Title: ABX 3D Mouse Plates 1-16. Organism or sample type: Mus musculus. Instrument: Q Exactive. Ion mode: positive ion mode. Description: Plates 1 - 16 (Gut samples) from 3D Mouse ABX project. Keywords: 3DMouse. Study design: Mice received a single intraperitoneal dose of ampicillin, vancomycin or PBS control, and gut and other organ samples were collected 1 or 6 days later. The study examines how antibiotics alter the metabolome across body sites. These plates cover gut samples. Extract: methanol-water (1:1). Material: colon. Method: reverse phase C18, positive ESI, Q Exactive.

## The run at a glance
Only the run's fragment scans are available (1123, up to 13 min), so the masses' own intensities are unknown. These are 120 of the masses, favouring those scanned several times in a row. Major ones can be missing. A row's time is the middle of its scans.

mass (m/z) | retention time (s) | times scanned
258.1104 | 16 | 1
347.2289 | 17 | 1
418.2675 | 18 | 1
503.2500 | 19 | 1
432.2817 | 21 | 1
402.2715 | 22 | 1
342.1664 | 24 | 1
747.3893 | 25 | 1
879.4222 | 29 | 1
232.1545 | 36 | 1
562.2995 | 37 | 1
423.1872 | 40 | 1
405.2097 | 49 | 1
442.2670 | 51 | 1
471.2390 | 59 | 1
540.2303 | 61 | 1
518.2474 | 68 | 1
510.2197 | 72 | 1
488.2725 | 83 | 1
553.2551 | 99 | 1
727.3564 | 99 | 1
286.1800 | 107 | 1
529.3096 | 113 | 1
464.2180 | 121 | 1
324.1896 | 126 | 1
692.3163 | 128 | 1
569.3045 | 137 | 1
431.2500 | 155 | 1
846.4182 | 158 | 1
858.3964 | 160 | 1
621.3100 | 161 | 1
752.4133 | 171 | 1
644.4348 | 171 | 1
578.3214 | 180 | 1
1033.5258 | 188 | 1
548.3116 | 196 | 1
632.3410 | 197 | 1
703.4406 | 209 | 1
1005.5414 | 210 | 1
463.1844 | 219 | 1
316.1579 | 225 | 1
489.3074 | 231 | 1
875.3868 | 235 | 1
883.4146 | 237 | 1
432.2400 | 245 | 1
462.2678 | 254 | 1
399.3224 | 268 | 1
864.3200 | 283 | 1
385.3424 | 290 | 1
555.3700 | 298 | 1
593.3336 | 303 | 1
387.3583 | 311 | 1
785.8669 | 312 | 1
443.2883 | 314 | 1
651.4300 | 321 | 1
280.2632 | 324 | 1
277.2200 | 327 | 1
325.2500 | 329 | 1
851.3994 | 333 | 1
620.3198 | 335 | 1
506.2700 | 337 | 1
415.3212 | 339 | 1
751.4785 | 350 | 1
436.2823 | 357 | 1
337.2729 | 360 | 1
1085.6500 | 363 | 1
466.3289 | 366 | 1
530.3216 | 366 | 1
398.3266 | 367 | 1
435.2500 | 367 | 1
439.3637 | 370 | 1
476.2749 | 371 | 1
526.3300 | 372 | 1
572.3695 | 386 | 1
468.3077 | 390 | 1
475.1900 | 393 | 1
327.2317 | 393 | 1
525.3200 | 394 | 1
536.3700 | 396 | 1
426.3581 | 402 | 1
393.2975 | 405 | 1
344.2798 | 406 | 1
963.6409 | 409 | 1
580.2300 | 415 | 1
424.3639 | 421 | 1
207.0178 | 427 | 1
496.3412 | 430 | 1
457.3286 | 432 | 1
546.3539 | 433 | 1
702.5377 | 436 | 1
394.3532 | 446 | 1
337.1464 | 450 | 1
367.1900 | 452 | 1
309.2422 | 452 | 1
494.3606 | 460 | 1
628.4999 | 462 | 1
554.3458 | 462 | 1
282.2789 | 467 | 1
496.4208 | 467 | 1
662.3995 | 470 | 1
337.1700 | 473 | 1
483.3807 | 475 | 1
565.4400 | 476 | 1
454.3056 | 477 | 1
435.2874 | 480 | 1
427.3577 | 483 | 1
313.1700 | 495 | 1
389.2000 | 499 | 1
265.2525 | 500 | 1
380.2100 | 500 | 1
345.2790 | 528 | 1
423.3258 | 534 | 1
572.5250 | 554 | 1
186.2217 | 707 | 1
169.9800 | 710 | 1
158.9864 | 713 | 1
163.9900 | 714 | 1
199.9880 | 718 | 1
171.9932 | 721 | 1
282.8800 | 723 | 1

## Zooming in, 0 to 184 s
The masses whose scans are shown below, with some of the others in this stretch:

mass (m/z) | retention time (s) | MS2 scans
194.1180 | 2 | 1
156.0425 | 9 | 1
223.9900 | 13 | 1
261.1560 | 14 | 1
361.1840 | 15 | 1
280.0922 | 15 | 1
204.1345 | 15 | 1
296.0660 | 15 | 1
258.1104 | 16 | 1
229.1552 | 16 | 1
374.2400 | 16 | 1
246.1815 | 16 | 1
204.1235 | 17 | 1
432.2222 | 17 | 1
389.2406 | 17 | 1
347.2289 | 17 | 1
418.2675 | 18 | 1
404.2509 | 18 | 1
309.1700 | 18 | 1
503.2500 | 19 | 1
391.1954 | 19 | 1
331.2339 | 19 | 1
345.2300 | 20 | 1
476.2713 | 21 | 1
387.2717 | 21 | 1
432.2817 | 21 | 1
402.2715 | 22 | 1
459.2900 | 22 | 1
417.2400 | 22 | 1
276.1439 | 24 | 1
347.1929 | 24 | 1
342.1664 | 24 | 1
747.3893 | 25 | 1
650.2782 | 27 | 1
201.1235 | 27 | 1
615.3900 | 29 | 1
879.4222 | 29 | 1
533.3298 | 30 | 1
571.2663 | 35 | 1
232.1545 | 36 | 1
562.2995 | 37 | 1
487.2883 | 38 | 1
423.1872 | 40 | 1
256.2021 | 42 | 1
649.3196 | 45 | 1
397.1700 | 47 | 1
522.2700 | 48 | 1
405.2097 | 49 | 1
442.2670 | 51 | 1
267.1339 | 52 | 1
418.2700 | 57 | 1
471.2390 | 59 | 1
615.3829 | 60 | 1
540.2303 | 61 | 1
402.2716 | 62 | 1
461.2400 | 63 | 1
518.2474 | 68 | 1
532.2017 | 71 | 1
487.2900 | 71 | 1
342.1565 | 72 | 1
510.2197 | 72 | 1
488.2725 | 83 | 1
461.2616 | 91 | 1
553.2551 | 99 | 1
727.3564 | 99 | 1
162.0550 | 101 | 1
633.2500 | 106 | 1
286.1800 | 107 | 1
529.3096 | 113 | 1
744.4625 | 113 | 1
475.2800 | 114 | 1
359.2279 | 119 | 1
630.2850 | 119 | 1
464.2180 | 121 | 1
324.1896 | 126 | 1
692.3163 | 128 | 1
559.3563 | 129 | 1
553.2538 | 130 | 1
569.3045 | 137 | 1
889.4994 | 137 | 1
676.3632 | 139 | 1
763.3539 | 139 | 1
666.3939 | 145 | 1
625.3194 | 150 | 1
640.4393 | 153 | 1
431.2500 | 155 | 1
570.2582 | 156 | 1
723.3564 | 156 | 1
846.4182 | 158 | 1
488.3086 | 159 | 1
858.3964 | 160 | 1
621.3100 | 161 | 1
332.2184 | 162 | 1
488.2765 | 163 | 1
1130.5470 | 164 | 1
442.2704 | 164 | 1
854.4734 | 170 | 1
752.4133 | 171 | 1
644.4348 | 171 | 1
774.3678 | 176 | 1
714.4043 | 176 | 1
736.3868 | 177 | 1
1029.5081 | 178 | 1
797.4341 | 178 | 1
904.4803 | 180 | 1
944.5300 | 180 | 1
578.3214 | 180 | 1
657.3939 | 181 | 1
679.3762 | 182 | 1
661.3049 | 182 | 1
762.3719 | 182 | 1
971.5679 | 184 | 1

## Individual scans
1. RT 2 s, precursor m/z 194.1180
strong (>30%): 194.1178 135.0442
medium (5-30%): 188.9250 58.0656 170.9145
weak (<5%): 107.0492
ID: Tentatively (4-carboxyphenyl)methyl-trimethylazanium, C[N+](C)(C)Cc1ccc(C(=O)O)cc1 or a related isomer (C11H16NO2, [M]+). Class: Benzene and substituted derivatives.
Annotated peaks: 194.1178 precursor; 135.0442 C8H7O2+; 58.0656 C3H8N+
Structure candidates for C11H16NO2 [M]+, most likely first: (4-carboxyphenyl)methyl-trimethylazanium, C[N+](C)(C)Cc1ccc(C(=O)O)cc1, p=39%; (3-carboxyphenyl)methyl-trimethylazanium, C[N+](C)(C)Cc1cccc(C(=O)O)c1, p=3%; none of these, p=58%

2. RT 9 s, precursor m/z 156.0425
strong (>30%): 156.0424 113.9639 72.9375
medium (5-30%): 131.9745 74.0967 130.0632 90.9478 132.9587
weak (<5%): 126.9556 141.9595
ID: Likely inorganic or metal-containing ion. A better scan would help confirm this.

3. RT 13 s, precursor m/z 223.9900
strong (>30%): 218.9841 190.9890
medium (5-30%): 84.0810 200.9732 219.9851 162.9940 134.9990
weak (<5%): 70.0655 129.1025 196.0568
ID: Likely metal adduct ion.

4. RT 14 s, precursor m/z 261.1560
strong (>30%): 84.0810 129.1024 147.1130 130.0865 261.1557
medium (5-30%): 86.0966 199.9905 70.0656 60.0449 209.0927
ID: Tentatively glycylglycyllysine, NCCCCC(NC(=O)CNC(=O)CN)C(=O)O or a related isomer (C10H20N4O4, [M+H]+).
Annotated peaks: 261.1557 precursor; 147.1130 C6H15N2O2+; 130.0865 C6H12NO2+; 129.1024 C6H13N2O+; 86.0966 C5H12N+; 84.0810 C5H10N+; 70.0656 C4H8N+; 60.0449 C2H6NO+

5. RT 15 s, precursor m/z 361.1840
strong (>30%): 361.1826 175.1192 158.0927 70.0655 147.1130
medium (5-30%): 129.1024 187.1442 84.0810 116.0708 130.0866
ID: C13H25N6O6+; most likely C13H24N6O6 as [M+H]+. No structure assigned. A better scan would help confirm this.
Annotated peaks: 361.1826 precursor; 187.1442 C9H19N2O2+; 175.1192 C6H15N4O2+; 158.0927 C6H12N3O2+; 147.1130 C6H15N2O2+; 130.0866 C6H12NO2+; 129.1024 C6H13N2O+; 116.0708 C5H10NO2+; 84.0810 C5H10N+; 70.0655 C4H8N+

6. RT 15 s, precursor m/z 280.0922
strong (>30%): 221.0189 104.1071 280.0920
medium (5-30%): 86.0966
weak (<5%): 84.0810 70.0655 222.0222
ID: Best structure, with high confidence: Glycero-3-phosphocholine, C[N+](C)(C)CCOP(=O)([O-])OCC(O)CO (C8H20NO6P, [M+Na]+). Class: Glycerophospholipids.
Annotated peaks: 280.0920 precursor; 221.0189 C5H11NaO6P+ (piece *CCOP(=O)([O-])OCC(O)CO); 104.1071 C5H14NO+ choline; 86.0966 C5H12N+
Structure candidates for C8H20NO6P [M+Na]+, most likely first: Glycero-3-phosphocholine, C[N+](C)(C)CCOP(=O)([O-])OCC(O)CO, p=98%; none of these, p=2%

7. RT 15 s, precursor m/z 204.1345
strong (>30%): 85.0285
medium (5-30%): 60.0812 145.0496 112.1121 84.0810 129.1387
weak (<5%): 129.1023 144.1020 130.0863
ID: Ion formula probably C8H18N3O3+.
Annotated peaks: 129.1387 C7H17N2+; 129.1023 C6H13N2O+; 112.1121 C7H14N+; 85.0285 C4H5O2+; 84.0810 C5H10N+; 60.0812 C3H10N+

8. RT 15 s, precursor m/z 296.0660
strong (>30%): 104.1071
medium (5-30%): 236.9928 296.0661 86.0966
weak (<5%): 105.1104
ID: Elutes with scan 6, and the two masses fit one molecule, C8H20NO6P, as [M+Na]+ there and [M+K]+ here. [M+K]+ of C8H20NO6P, probably Glycero-3-phosphocholine, C[N+](C)(C)CCOP(=O)([O-])OCC(O)CO.
Annotated peaks: 296.0661 precursor; 236.9928 C5H11KO6P+ (piece *CCOP(=O)([O-])OCC(O)CO); 104.1071 C5H14NO+ choline; 86.0966 C5H12N+
Structure candidates for C8H20NO6P [M+K]+, most likely first: Glycero-3-phosphocholine, C[N+](C)(C)CCOP(=O)([O-])OCC(O)CO, p=87%; none of these, p=13%

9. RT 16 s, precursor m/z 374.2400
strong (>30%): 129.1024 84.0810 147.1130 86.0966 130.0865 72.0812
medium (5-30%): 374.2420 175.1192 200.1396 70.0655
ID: Tentatively asparagylleucyllysine, CC(C)CC(NC(=O)C(N)CC(N)=O)C(=O)NC(CCCCN)C(=O)O or a related isomer (C16H31N5O5, [M+H]+).
Annotated peaks: 374.2420 precursor; 200.1396 C9H18N3O2+; 175.1192 C6H15N4O2+; 147.1130 C6H15N2O2+; 130.0865 C6H12NO2+; 129.1024 C6H13N2O+; 86.0966 C5H12N+; 84.0810 C5H10N+; 72.0812 C4H10N+; 70.0655 C4H8N+
Structure candidates for C16H31N5O5 [M+H]+, most likely first: asparagylleucyllysine, CC(C)CC(NC(=O)C(N)CC(N)=O)C(=O)NC(CCCCN)C(=O)O, p=21%; asparagylisoleucyllysine, CCC(C)C(NC(=O)C(N)CC(N)=O)C(=O)NC(CCCCN)C(=O)O, p=7%; none of these, p=72%

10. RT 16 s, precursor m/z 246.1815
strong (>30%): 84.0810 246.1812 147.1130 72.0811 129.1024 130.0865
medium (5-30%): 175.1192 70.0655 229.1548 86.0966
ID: Tentatively Valyllysine, CC(C)C(N)C(=O)NC(CCCCN)C(=O)O or a related isomer (C11H23N3O3, [M+H]+).
Annotated peaks: 246.1812 precursor; 229.1548 C11H21N2O3+; 147.1130 C6H15N2O2+; 130.0865 C6H12NO2+; 129.1024 C6H13N2O+; 86.0966 C5H12N+; 84.0810 C5H10N+; 72.0811 C4H10N+; 70.0655 C4H8N+

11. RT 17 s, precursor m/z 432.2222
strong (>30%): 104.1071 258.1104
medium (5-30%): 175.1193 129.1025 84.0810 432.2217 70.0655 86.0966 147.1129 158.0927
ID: Small ions: 158.0927 C6H12N3O2+, 147.1129 C6H15N2O2+, 129.1025 C6H13N2O+, 104.1071 C5H14NO+, 86.0966 C5H12N+, 84.0810 C5H10N+, 70.0655 C4H8N+. Candidate ion formulas, none certain: C19H31N5NaO5+ 0.11. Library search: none.

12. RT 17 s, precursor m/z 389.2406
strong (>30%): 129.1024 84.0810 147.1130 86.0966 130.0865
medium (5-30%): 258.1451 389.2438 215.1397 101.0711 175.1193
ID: Tentatively glutamylleucyllysine, CC(C)CC(NC(=O)C(N)CCC(=O)O)C(=O)NC(CCCCN)C(=O)O or a related isomer (C17H32N4O6, [M+H]+).
Annotated peaks: 389.2438 precursor; 258.1451 C11H20N3O4+; 215.1397 C10H19N2O3+; 175.1193 C6H15N4O2+; 147.1130 C6H15N2O2+; 130.0865 C6H12NO2+; 129.1024 C6H13N2O+; 101.0711 C4H9N2O+; 86.0966 C5H12N+; 84.0810 C5H10N+
Structure candidates for C17H32N4O6 [M+H]+, most likely first: glutamylleucyllysine, CC(C)CC(NC(=O)C(N)CCC(=O)O)C(=O)NC(CCCCN)C(=O)O, p=21%; leucylglutamyllysine, CC(C)CC(N)C(=O)NC(CCC(=O)O)C(=O)NC(CCCCN)C(=O)O, p=9%; glutamylisoleucyllysine, CCC(C)C(NC(=O)C(N)CCC(=O)O)C(=O)NC(CCCCN)C(=O)O, p=6%; IEK, CCC(C)C(N)C(=O)NC(CCC(=O)O)C(=O)NC(CCCCN)C(=O)O, p=4%; none of these, p=60%

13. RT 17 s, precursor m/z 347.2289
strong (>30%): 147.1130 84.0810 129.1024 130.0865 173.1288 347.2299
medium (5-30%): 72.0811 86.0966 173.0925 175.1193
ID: C15H31N4O5+; most likely C15H30N4O5 as [M+H]+. No structure assigned.
Annotated peaks: 347.2299 precursor; 175.1193 C6H15N4O2+; 173.1288 C8H17N2O2+; 173.0925 C7H13N2O3+; 147.1130 C6H15N2O2+; 130.0865 C6H12NO2+; 129.1024 C6H13N2O+; 86.0966 C5H12N+; 84.0810 C5H10N+; 72.0811 C4H10N+
Structure candidates for C15H30N4O5 [M+H]+, most likely first: isoleucylseryllysine, CCC(C)C(N)C(=O)NC(CO)C(=O)NC(CCCCN)C(=O)O, p=13%; Leu-Ser-Lys, CC(C)CC(N)C(=O)NC(CO)C(=O)NC(CCCCN)C(=O)O, p=9%; serylisoleucyllysine, CCC(C)C(NC(=O)C(N)CO)C(=O)NC(CCCCN)C(=O)O, p=6%; serylleucyllysine, CC(C)CC(NC(=O)C(N)CO)C(=O)NC(CCCCN)C(=O)O, p=5%; none of these, p=67%

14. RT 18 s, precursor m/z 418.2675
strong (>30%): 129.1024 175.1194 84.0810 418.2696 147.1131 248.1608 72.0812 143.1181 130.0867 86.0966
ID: Small ions: 147.1131 C6H15N2O2+, 143.1181 C7H15N2O+, 130.0867 C6H12NO2+, 129.1024 C6H13N2O+, 86.0966 C5H12N+, 84.0810 C5H10N+, 72.0812 C4H10N+. No confident formula. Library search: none. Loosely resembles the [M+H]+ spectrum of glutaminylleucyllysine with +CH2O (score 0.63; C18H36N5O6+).

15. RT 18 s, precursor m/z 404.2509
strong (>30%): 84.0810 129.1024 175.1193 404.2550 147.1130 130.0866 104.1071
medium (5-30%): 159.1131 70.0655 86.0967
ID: Candidate ion formulas, none certain: C17H34N5O6+ 0.78. The first would be C17H33N5O6 as [M+H]+. Assuming C17H34N5O6+: fragments: 175.1193 C6H15N4O2+, 159.1131 C7H15N2O2+, 147.1130 C6H15N2O2+, 130.0866 C6H12NO2+, 129.1024 C6H13N2O+, 104.1071 C5H14NO+, 86.0967 C5H12N+, 84.0810 C5H10N+, 70.0655 C4H8N+. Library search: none. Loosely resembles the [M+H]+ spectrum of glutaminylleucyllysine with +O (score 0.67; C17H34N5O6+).

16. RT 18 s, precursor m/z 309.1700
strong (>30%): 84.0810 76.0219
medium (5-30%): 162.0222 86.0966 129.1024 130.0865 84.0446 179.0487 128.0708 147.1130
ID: Small ions: 147.1130 C6H15N2O2+, 130.0865 C6H12NO2+, 129.1024 C6H13N2O+, 128.0708 C6H10NO2+, 86.0966 C5H12N+, 84.0810 C5H10N+, 84.0446 C4H6NO+. No confident formula. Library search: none.

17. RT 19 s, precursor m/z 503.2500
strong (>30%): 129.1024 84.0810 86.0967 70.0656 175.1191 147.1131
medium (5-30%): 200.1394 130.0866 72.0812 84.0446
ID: Small ions: 147.1131 C6H15N2O2+, 130.0866 C6H12NO2+, 129.1024 C6H13N2O+, 86.0967 C5H12N+, 84.0810 C5H10N+, 84.0446 C4H6NO+, 72.0812 C4H10N+, 70.0656 C4H8N+. Candidate ion formulas, none certain: C25H35N4O7+ 0.18. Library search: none.

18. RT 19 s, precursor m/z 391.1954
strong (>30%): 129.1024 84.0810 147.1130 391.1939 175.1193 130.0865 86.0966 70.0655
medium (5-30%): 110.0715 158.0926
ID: Ion formula probably C17H28N4NaO5+. Another ion of the same compound would help confirm this.
Annotated peaks: 391.1939 precursor; 175.1193 C6H15N4O2+; 158.0926 C6H12N3O2+; 147.1130 C6H15N2O2+; 130.0865 C6H12NO2+; 129.1024 C6H13N2O+; 110.0715 C5H8N3+; 86.0966 C5H12N+; 84.0810 C5H10N+; 70.0655 C4H8N+

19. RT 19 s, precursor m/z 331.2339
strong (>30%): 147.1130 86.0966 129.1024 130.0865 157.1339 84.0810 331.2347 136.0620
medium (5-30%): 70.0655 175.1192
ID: Tentatively alanylisoleucyllysine, CCC(C)C(NC(=O)C(C)N)C(=O)NC(CCCCN)C(=O)O or a related isomer (C15H30N4O4, [M+H]+).
Annotated peaks: 331.2347 precursor; 175.1192 C6H15N4O2+; 157.1339 C8H17N2O+; 147.1130 C6H15N2O2+; 130.0865 C6H12NO2+; 129.1024 C6H13N2O+; 86.0966 C5H12N+; 84.0810 C5H10N+; 70.0655 C4H8N+
Structure candidates for C15H30N4O4 [M+H]+, most likely first: alanylisoleucyllysine, CCC(C)C(NC(=O)C(C)N)C(=O)NC(CCCCN)C(=O)O, p=8%; alanylleucyllysine, CC(C)CC(NC(=O)C(C)N)C(=O)NC(CCCCN)C(=O)O, p=6%; none of these, p=86%

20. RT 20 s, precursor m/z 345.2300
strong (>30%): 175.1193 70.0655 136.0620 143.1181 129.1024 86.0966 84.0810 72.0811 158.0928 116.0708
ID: Small ions: 158.0928 C6H12N3O2+, 143.1181 C7H15N2O+, 136.0620 C5H6N5+, 129.1024 C6H13N2O+, 116.0708 C5H10NO2+, 86.0966 C5H12N+, 84.0810 C5H10N+, 72.0811 C4H10N+, 70.0655 C4H8N+. No confident formula. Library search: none.

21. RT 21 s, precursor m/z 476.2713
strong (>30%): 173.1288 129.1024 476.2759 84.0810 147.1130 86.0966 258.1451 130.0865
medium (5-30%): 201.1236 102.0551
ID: Small ions: 173.1288 C8H17N2O2+, 147.1130 C6H15N2O2+, 130.0865 C6H12NO2+, 129.1024 C6H13N2O+, 102.0551 C4H8NO2+, 86.0966 C5H12N+, 84.0810 C5H10N+. Candidate ion formulas, none certain: C20H38N5O8+ 0.21. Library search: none.

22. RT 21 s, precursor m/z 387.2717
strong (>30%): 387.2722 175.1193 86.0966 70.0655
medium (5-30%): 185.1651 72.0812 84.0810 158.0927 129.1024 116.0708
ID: Tentatively isoleucylvalylarginine, CCC(C)C(N)C(=O)NC(C(=O)NC(CCCN=C(N)N)C(=O)O)C(C)C or a related isomer (C17H34N6O4, [M+H]+).
Annotated peaks: 387.2722 precursor; 185.1651 C10H21N2O+; 175.1193 C6H15N4O2+; 158.0927 C6H12N3O2+; 129.1024 C6H13N2O+; 116.0708 C5H10NO2+; 86.0966 C5H12N+; 84.0810 C5H10N+; 72.0812 C4H10N+; 70.0655 C4H8N+
Structure candidates for C17H34N6O4 [M+H]+, most likely first: isoleucylvalylarginine, CCC(C)C(N)C(=O)NC(C(=O)NC(CCCN=C(N)N)C(=O)O)C(C)C, p=19%; leucylvalylarginine, CC(C)CC(N)C(=O)NC(C(=O)NC(CCCNC(=N)N)C(=O)O)C(C)C, p=8%; valylleucylarginine, CC(C)CC(NC(=O)C(N)C(C)C)C(=O)NC(CCCN=C(N)N)C(=O)O, p=5%; VIR, CCC(C)C(NC(=O)C(N)C(C)C)C(=O)NC(CCCN=C(N)N)C(=O)O, p=5%; none of these, p=63%

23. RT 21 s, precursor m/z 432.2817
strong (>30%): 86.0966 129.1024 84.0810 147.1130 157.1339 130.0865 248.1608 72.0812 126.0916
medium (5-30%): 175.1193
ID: Candidate ion formulas, none certain: C19H38N5O6+ 0.87. The first would be C19H37N5O6 as [M+H]+. Assuming C19H38N5O6+: assigned ions: 248.1608 C10H22N3O4+, 175.1193 C6H15N4O2+, 157.1339 C8H17N2O+, 147.1130 C6H15N2O2+, 130.0865 C6H12NO2+, 129.1024 C6H13N2O+, 126.0916 C7H12NO+, 86.0966 C5H12N+, 84.0810 C5H10N+, 72.0812 C4H10N+. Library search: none. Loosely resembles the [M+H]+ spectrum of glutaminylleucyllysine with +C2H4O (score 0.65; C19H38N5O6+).

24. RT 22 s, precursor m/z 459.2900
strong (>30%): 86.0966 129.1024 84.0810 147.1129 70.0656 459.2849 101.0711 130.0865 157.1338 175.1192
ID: Small ions: 157.1338 C8H17N2O+, 147.1129 C6H15N2O2+, 130.0865 C6H12NO2+, 129.1024 C6H13N2O+, 101.0711 C4H9N2O+, 86.0966 C5H12N+, 84.0810 C5H10N+, 70.0656 C4H8N+. No confident formula. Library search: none.

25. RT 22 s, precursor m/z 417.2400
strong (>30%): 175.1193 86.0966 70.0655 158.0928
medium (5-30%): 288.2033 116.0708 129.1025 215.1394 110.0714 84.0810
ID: Small ions: 158.0928 C6H12N3O2+, 129.1025 C6H13N2O+, 116.0708 C5H10NO2+, 110.0714 C5H8N3+, 86.0966 C5H12N+, 84.0810 C5H10N+, 70.0655 C4H8N+. No confident formula. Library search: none.

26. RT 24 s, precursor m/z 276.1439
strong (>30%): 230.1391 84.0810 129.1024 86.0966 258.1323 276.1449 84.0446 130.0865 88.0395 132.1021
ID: Ion formula probably C12H22NO6+.
Annotated peaks: 276.1449 precursor; 230.1391 C11H20NO4+; 132.1021 C6H14NO2+; 130.0865 C6H12NO2+; 88.0395 C3H6NO2+; 86.0966 C5H12N+; 84.0810 C5H10N+; 84.0446 C4H6NO+

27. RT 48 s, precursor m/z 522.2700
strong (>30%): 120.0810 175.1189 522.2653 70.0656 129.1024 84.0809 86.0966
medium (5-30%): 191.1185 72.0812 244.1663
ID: Small ions: 129.1024 C6H13N2O+, 120.0810 C8H10N+, 86.0966 C5H12N+, 84.0809 C5H10N+, 72.0812 C4H10N+, 70.0656 C4H8N+. No confident formula. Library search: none.

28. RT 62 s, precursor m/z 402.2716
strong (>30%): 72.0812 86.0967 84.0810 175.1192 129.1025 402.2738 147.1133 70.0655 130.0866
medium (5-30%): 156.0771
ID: Ion formula probably C18H36N5O5+.
Annotated peaks: 402.2738 precursor; 175.1192 C6H15N4O2+; 156.0771 C6H10N3O2+; 147.1133 C6H15N2O2+; 130.0866 C6H12NO2+; 129.1025 C6H13N2O+; 86.0967 C5H12N+; 84.0810 C5H10N+; 72.0812 C4H10N+; 70.0655 C4H8N+

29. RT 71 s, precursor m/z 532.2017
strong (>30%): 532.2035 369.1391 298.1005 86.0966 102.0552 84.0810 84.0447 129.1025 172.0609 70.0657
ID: C22H31N5NaO9+; most likely C22H31N5O9 as [M+Na]+. No structure assigned. Another ion of the same compound would help confirm this.
Annotated peaks: 532.2035 precursor; 369.1391 C13H22N4NaO7+; 172.0609 C7H10NO4+; 129.1025 C6H13N2O+; 102.0552 C4H8NO2+; 86.0966 C5H12N+; 84.0810 C5H10N+; 84.0447 C4H6NO+; 70.0657 C4H8N+

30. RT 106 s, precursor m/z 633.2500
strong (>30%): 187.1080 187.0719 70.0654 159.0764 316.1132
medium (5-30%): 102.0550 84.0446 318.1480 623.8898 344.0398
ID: Small ions: 159.0764 C6H11N2O3+, 102.0550 C4H8NO2+, 84.0446 C4H6NO+, 70.0654 C4H8N+. Candidate ion formulas, none certain: C27H41N2O15+ 0.36. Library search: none.

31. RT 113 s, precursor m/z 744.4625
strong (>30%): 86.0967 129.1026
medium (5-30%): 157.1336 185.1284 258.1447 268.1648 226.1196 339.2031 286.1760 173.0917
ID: Small ions: 173.0917 C7H13N2O3+, 157.1336 C8H17N2O+, 129.1026 C6H13N2O+, 86.0967 C5H12N+. No confident formula. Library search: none.

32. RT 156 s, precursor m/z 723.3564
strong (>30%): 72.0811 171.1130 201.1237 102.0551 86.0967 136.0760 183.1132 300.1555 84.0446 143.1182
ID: Small ions: 171.1130 C8H15N2O2+, 143.1182 C7H15N2O+, 136.0760 C8H10NO+, 102.0551 C4H8NO2+, 86.0967 C5H12N+, 84.0446 C4H6NO+, 72.0811 C4H10N+. Candidate ion formulas, none certain: C33H51N6O12+ 0.09. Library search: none.

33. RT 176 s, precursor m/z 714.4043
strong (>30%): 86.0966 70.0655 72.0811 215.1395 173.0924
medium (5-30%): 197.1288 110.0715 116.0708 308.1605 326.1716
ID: Ion formula probably C32H56N7O11+. Another ion of the same compound would help confirm this.
Annotated peaks: 308.1605 C15H22N3O4+; 215.1395 C10H19N2O3+; 197.1288 C10H17N2O2+; 173.0924 C7H13N2O3+; 116.0708 C5H10NO2+; 110.0715 C5H8N3+; 86.0966 C5H12N+; 72.0811 C4H10N+; 70.0655 C4H8N+

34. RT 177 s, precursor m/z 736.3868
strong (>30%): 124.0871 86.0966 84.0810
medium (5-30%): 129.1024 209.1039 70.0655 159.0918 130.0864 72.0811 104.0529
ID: Ion formula probably C32H55N7NaO11+. Another ion of the same compound would help confirm this.
Annotated peaks: 209.1039 C9H13N4O2+; 159.0918 C10H11N2+; 130.0864 C6H12NO2+; 129.1024 C6H13N2O+; 124.0871 C6H10N3+; 86.0966 C5H12N+; 84.0810 C5H10N+; 72.0811 C4H10N+; 70.0655 C4H8N+

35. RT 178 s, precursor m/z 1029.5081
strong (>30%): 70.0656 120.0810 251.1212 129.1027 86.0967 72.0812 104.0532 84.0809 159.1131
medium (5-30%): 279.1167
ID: Ion formula probably C48H73N10O13S+. A better scan would help confirm this.
Annotated peaks: 159.1131 C7H15N2O2+; 129.1027 C6H13N2O+; 120.0810 C8H10N+; 104.0532 C4H10NS+; 86.0967 C5H12N+; 84.0809 C5H10N+; 72.0812 C4H10N+; 70.0656 C4H8N+

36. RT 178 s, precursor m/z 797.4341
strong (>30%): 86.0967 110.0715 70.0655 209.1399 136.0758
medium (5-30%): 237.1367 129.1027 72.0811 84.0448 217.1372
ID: Small ions: 136.0758 C8H10NO+, 129.1027 C6H13N2O+, 110.0715 C5H8N3+, 86.0967 C5H12N+, 84.0448 C4H6NO+, 72.0811 C4H10N+, 70.0655 C4H8N+. No confident formula. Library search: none.

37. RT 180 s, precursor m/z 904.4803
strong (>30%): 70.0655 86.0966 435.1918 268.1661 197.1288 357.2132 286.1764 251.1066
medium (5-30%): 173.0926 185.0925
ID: C39H70N9O13S+; most likely C39H69N9O13S as [M+H]+. No structure assigned.
Annotated peaks: 173.0926 C7H13N2O3+; 86.0966 C5H12N+; 70.0655 C4H8N+

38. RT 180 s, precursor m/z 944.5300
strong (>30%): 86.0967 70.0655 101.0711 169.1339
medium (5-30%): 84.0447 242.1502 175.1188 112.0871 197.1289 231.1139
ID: Ion formula probably C43H70N13O11+.
Annotated peaks: 242.1502 C11H20N3O3+; 231.1139 C13H15N2O2+; 197.1289 C10H17N2O2+; 175.1188 C6H15N4O2+; 169.1339 C9H17N2O+; 112.0871 C5H10N3+; 101.0711 C4H9N2O+; 86.0967 C5H12N+; 84.0447 C4H6NO+; 70.0655 C4H8N+

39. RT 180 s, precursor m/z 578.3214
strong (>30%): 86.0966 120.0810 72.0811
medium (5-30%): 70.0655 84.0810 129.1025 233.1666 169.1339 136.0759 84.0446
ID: Ion formula probably C25H48N5O8S+. Another ion of the same compound would help confirm this.
Annotated peaks: 169.1339 C9H17N2O+; 136.0759 C8H10NO+; 129.1025 C6H13N2O+; 120.0810 C8H10N+; 86.0966 C5H12N+; 84.0810 C5H10N+; 84.0446 C4H6NO+; 72.0811 C4H10N+; 70.0655 C4H8N+

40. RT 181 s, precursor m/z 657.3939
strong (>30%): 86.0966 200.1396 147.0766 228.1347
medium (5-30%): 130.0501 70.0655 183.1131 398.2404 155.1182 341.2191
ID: Ion formula probably C29H53N8O9+.
Annotated peaks: 228.1347 C10H18N3O3+; 200.1396 C9H18N3O2+; 183.1131 C9H15N2O2+; 155.1182 C8H15N2O+; 147.0766 C5H11N2O3+; 130.0501 C5H8NO3+; 86.0966 C5H12N+; 70.0655 C4H8N+

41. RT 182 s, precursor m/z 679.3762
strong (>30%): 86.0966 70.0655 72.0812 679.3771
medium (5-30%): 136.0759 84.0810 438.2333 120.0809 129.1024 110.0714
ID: Candidate ion formulas, none certain: C30H55N4O13+ 0.76. Assuming C30H55N4O13+: fragments: 438.2333 C19H36NO10+, 136.0759 C8H10NO+, 129.1024 C6H13N2O+, 120.0809 C8H10N+, 110.0714 C5H8N3+, 86.0966 C5H12N+, 84.0810 C5H10N+, 72.0812 C4H10N+, 70.0655 C4H8N+. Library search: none.

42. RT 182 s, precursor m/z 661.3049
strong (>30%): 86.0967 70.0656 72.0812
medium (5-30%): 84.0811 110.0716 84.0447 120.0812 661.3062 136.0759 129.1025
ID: C30H46N4NaO11+; most likely C30H46N4O11 as [M+Na]+. No structure assigned. A better scan would help confirm this.
Annotated peaks: 661.3062 precursor; 136.0759 C8H10NO+; 129.1025 C6H13N2O+; 120.0812 C8H10N+; 110.0716 C5H8N3+; 86.0967 C5H12N+; 84.0811 C5H10N+; 84.0447 C4H6NO+; 72.0812 C4H10N+; 70.0656 C4H8N+
Structure candidates for C30H46N4O11 [M+Na]+, most likely first: CC(C)CC(NC(=O)C(NCC(=O)C(O)C(O)C(O)CO)C(C)O)C(=O)NC(Cc1ccccc1)C(=O)N1CCCC1C(=O)O (in silico), p=7%; CC(C)CC(NC(=O)C1CCCN1C(=O)C(NCC(=O)C(O)C(O)C(O)CO)C(C)O)C(=O)NC(Cc1ccccc1)C(=O)O (in silico), p=5%; none of these, p=88%

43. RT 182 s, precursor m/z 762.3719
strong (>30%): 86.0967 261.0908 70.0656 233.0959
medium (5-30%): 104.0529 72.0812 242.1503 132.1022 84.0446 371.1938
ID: Ion formula probably C32H56N7O12S+.
Annotated peaks: 371.1938 C16H27N4O6+; 242.1503 C11H20N3O3+; 132.1022 C6H14NO2+; 104.0529 C4H10NS+; 86.0967 C5H12N+; 84.0446 C4H6NO+; 72.0812 C4H10N+; 70.0656 C4H8N+

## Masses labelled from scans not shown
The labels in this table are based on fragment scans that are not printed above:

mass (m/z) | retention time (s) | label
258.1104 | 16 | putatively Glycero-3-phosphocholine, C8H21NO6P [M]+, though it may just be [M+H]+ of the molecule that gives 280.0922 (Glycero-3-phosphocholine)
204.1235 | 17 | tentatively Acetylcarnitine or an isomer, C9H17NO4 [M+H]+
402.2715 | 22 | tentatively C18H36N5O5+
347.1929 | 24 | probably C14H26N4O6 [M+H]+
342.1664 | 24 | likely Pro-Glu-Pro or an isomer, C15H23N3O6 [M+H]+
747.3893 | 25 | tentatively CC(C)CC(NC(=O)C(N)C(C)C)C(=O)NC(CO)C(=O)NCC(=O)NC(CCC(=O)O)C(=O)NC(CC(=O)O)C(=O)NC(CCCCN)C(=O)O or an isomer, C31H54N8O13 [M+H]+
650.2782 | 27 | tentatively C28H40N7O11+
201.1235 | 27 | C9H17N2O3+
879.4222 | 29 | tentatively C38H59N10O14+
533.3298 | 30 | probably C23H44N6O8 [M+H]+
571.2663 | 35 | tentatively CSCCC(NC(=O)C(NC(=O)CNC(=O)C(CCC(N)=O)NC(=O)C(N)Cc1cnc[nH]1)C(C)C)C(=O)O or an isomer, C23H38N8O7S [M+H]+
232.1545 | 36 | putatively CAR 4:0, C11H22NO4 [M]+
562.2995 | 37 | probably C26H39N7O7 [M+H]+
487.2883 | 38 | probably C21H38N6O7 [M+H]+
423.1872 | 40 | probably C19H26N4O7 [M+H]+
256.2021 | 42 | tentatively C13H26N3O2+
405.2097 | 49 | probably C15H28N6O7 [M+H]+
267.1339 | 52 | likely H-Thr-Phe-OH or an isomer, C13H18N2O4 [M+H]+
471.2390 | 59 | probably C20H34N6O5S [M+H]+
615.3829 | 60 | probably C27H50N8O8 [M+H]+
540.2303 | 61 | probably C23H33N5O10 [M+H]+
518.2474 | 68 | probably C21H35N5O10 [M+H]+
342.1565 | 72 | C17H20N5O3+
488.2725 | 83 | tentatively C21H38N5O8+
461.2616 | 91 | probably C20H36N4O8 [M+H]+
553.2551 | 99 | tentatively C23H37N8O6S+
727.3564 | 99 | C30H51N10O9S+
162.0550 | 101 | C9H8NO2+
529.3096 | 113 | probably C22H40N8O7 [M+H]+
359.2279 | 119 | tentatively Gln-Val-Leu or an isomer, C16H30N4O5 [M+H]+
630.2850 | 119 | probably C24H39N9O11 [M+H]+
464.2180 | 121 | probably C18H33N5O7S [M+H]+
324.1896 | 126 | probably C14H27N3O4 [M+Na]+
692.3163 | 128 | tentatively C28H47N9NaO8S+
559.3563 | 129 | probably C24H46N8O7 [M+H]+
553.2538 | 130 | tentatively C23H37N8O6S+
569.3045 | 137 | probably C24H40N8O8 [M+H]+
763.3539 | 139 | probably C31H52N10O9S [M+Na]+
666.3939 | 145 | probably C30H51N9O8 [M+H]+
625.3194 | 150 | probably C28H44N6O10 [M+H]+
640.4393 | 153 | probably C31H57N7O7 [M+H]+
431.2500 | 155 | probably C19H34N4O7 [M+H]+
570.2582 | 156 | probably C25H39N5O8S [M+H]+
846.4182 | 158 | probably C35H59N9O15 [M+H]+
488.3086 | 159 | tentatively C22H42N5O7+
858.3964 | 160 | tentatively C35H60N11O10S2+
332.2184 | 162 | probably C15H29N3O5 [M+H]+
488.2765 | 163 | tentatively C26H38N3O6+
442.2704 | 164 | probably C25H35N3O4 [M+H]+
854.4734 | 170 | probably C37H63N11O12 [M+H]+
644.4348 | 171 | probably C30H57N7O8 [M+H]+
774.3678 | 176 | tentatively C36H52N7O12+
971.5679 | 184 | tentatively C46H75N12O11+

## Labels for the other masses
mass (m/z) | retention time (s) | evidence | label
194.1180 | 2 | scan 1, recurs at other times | tentatively (4-carboxyphenyl)methyl-trimethylazanium or an isomer, C11H16NO2 [M]+, usually a lab contaminant (perhaps background, or a peak's tail)
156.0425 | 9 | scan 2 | probably an inorganic or metal-containing ion
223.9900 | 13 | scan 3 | probably a metal adduct ion
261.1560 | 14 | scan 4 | tentatively glycylglycyllysine or an isomer, C10H20N4O4 [M+H]+
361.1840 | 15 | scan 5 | probably C13H24N6O6 [M+H]+
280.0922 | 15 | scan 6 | Glycero-3-phosphocholine, C8H20NO6P [M+Na]+
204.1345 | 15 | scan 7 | tentatively C8H18N3O3+
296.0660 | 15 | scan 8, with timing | probably [M+K]+ of the molecule that gives 280.0922 (Glycero-3-phosphocholine)
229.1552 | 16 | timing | probably [M+H-NH3]+ of the molecule that gives 246.1815 (tentatively Valyllysine or an isomer)
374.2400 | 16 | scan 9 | tentatively asparagylleucyllysine or an isomer, C16H31N5O5 [M+H]+
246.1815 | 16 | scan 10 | tentatively Valyllysine or an isomer, C11H23N3O3 [M+H]+
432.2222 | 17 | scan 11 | no label
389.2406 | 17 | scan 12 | tentatively glutamylleucyllysine or an isomer, C17H32N4O6 [M+H]+
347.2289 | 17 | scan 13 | probably C15H30N4O5 [M+H]+
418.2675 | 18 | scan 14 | no label
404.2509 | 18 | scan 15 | no label
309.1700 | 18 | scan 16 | no label
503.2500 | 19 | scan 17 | no label
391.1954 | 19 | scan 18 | tentatively C17H28N4NaO5+
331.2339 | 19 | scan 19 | tentatively alanylisoleucyllysine or an isomer, C15H30N4O4 [M+H]+
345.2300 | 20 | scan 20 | no label
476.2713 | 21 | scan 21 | no label
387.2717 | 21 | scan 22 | tentatively isoleucylvalylarginine or an isomer, C17H34N6O4 [M+H]+
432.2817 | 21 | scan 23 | no label
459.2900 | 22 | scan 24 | no label
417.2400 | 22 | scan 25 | no label
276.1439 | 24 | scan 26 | tentatively C12H22NO6+
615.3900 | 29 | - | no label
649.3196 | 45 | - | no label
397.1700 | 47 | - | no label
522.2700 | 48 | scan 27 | no label
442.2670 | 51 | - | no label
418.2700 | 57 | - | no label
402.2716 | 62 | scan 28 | tentatively C18H36N5O5+
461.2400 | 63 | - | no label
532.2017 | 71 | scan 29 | probably C22H31N5O9 [M+Na]+
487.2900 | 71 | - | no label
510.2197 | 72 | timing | probably [M+H]+ of the molecule that gives 532.2017 (C22H31N5O9)
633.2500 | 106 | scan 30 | no label
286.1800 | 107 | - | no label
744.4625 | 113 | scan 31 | no label
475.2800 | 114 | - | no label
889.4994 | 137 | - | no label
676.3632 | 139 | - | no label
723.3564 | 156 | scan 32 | no label
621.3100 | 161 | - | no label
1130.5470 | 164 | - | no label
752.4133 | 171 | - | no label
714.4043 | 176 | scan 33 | tentatively C32H56N7O11+
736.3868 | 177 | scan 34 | tentatively C32H55N7NaO11+
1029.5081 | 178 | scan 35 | tentatively C48H73N10O13S+
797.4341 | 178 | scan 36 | no label
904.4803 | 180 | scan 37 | probably C39H69N9O13S [M+H]+
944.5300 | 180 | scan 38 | tentatively C43H70N13O11+
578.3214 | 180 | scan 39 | tentatively C25H48N5O8S+
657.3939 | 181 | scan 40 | tentatively C29H53N8O9+
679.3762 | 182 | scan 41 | no label
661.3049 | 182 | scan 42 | probably C30H46N4O11 [M+Na]+
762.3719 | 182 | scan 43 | tentatively C32H56N7O12S+

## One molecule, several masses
- At 15 s, 2 masses probably come from one molecule, Glycero-3-phosphocholine (C8H20NO6P): 280.0922 [M+Na]+ and 296.0660 [M+K]+.
- At 16 s, 2 masses probably come from one molecule, tentatively Valyllysine or an isomer (C11H23N3O3): 246.1815 [M+H]+ and 229.1552 [M+H-NH3]+.
- At 71 s, 2 masses probably come from one molecule, C22H31N5O9: 532.2017 [M+Na]+ and 510.2197 [M+H]+.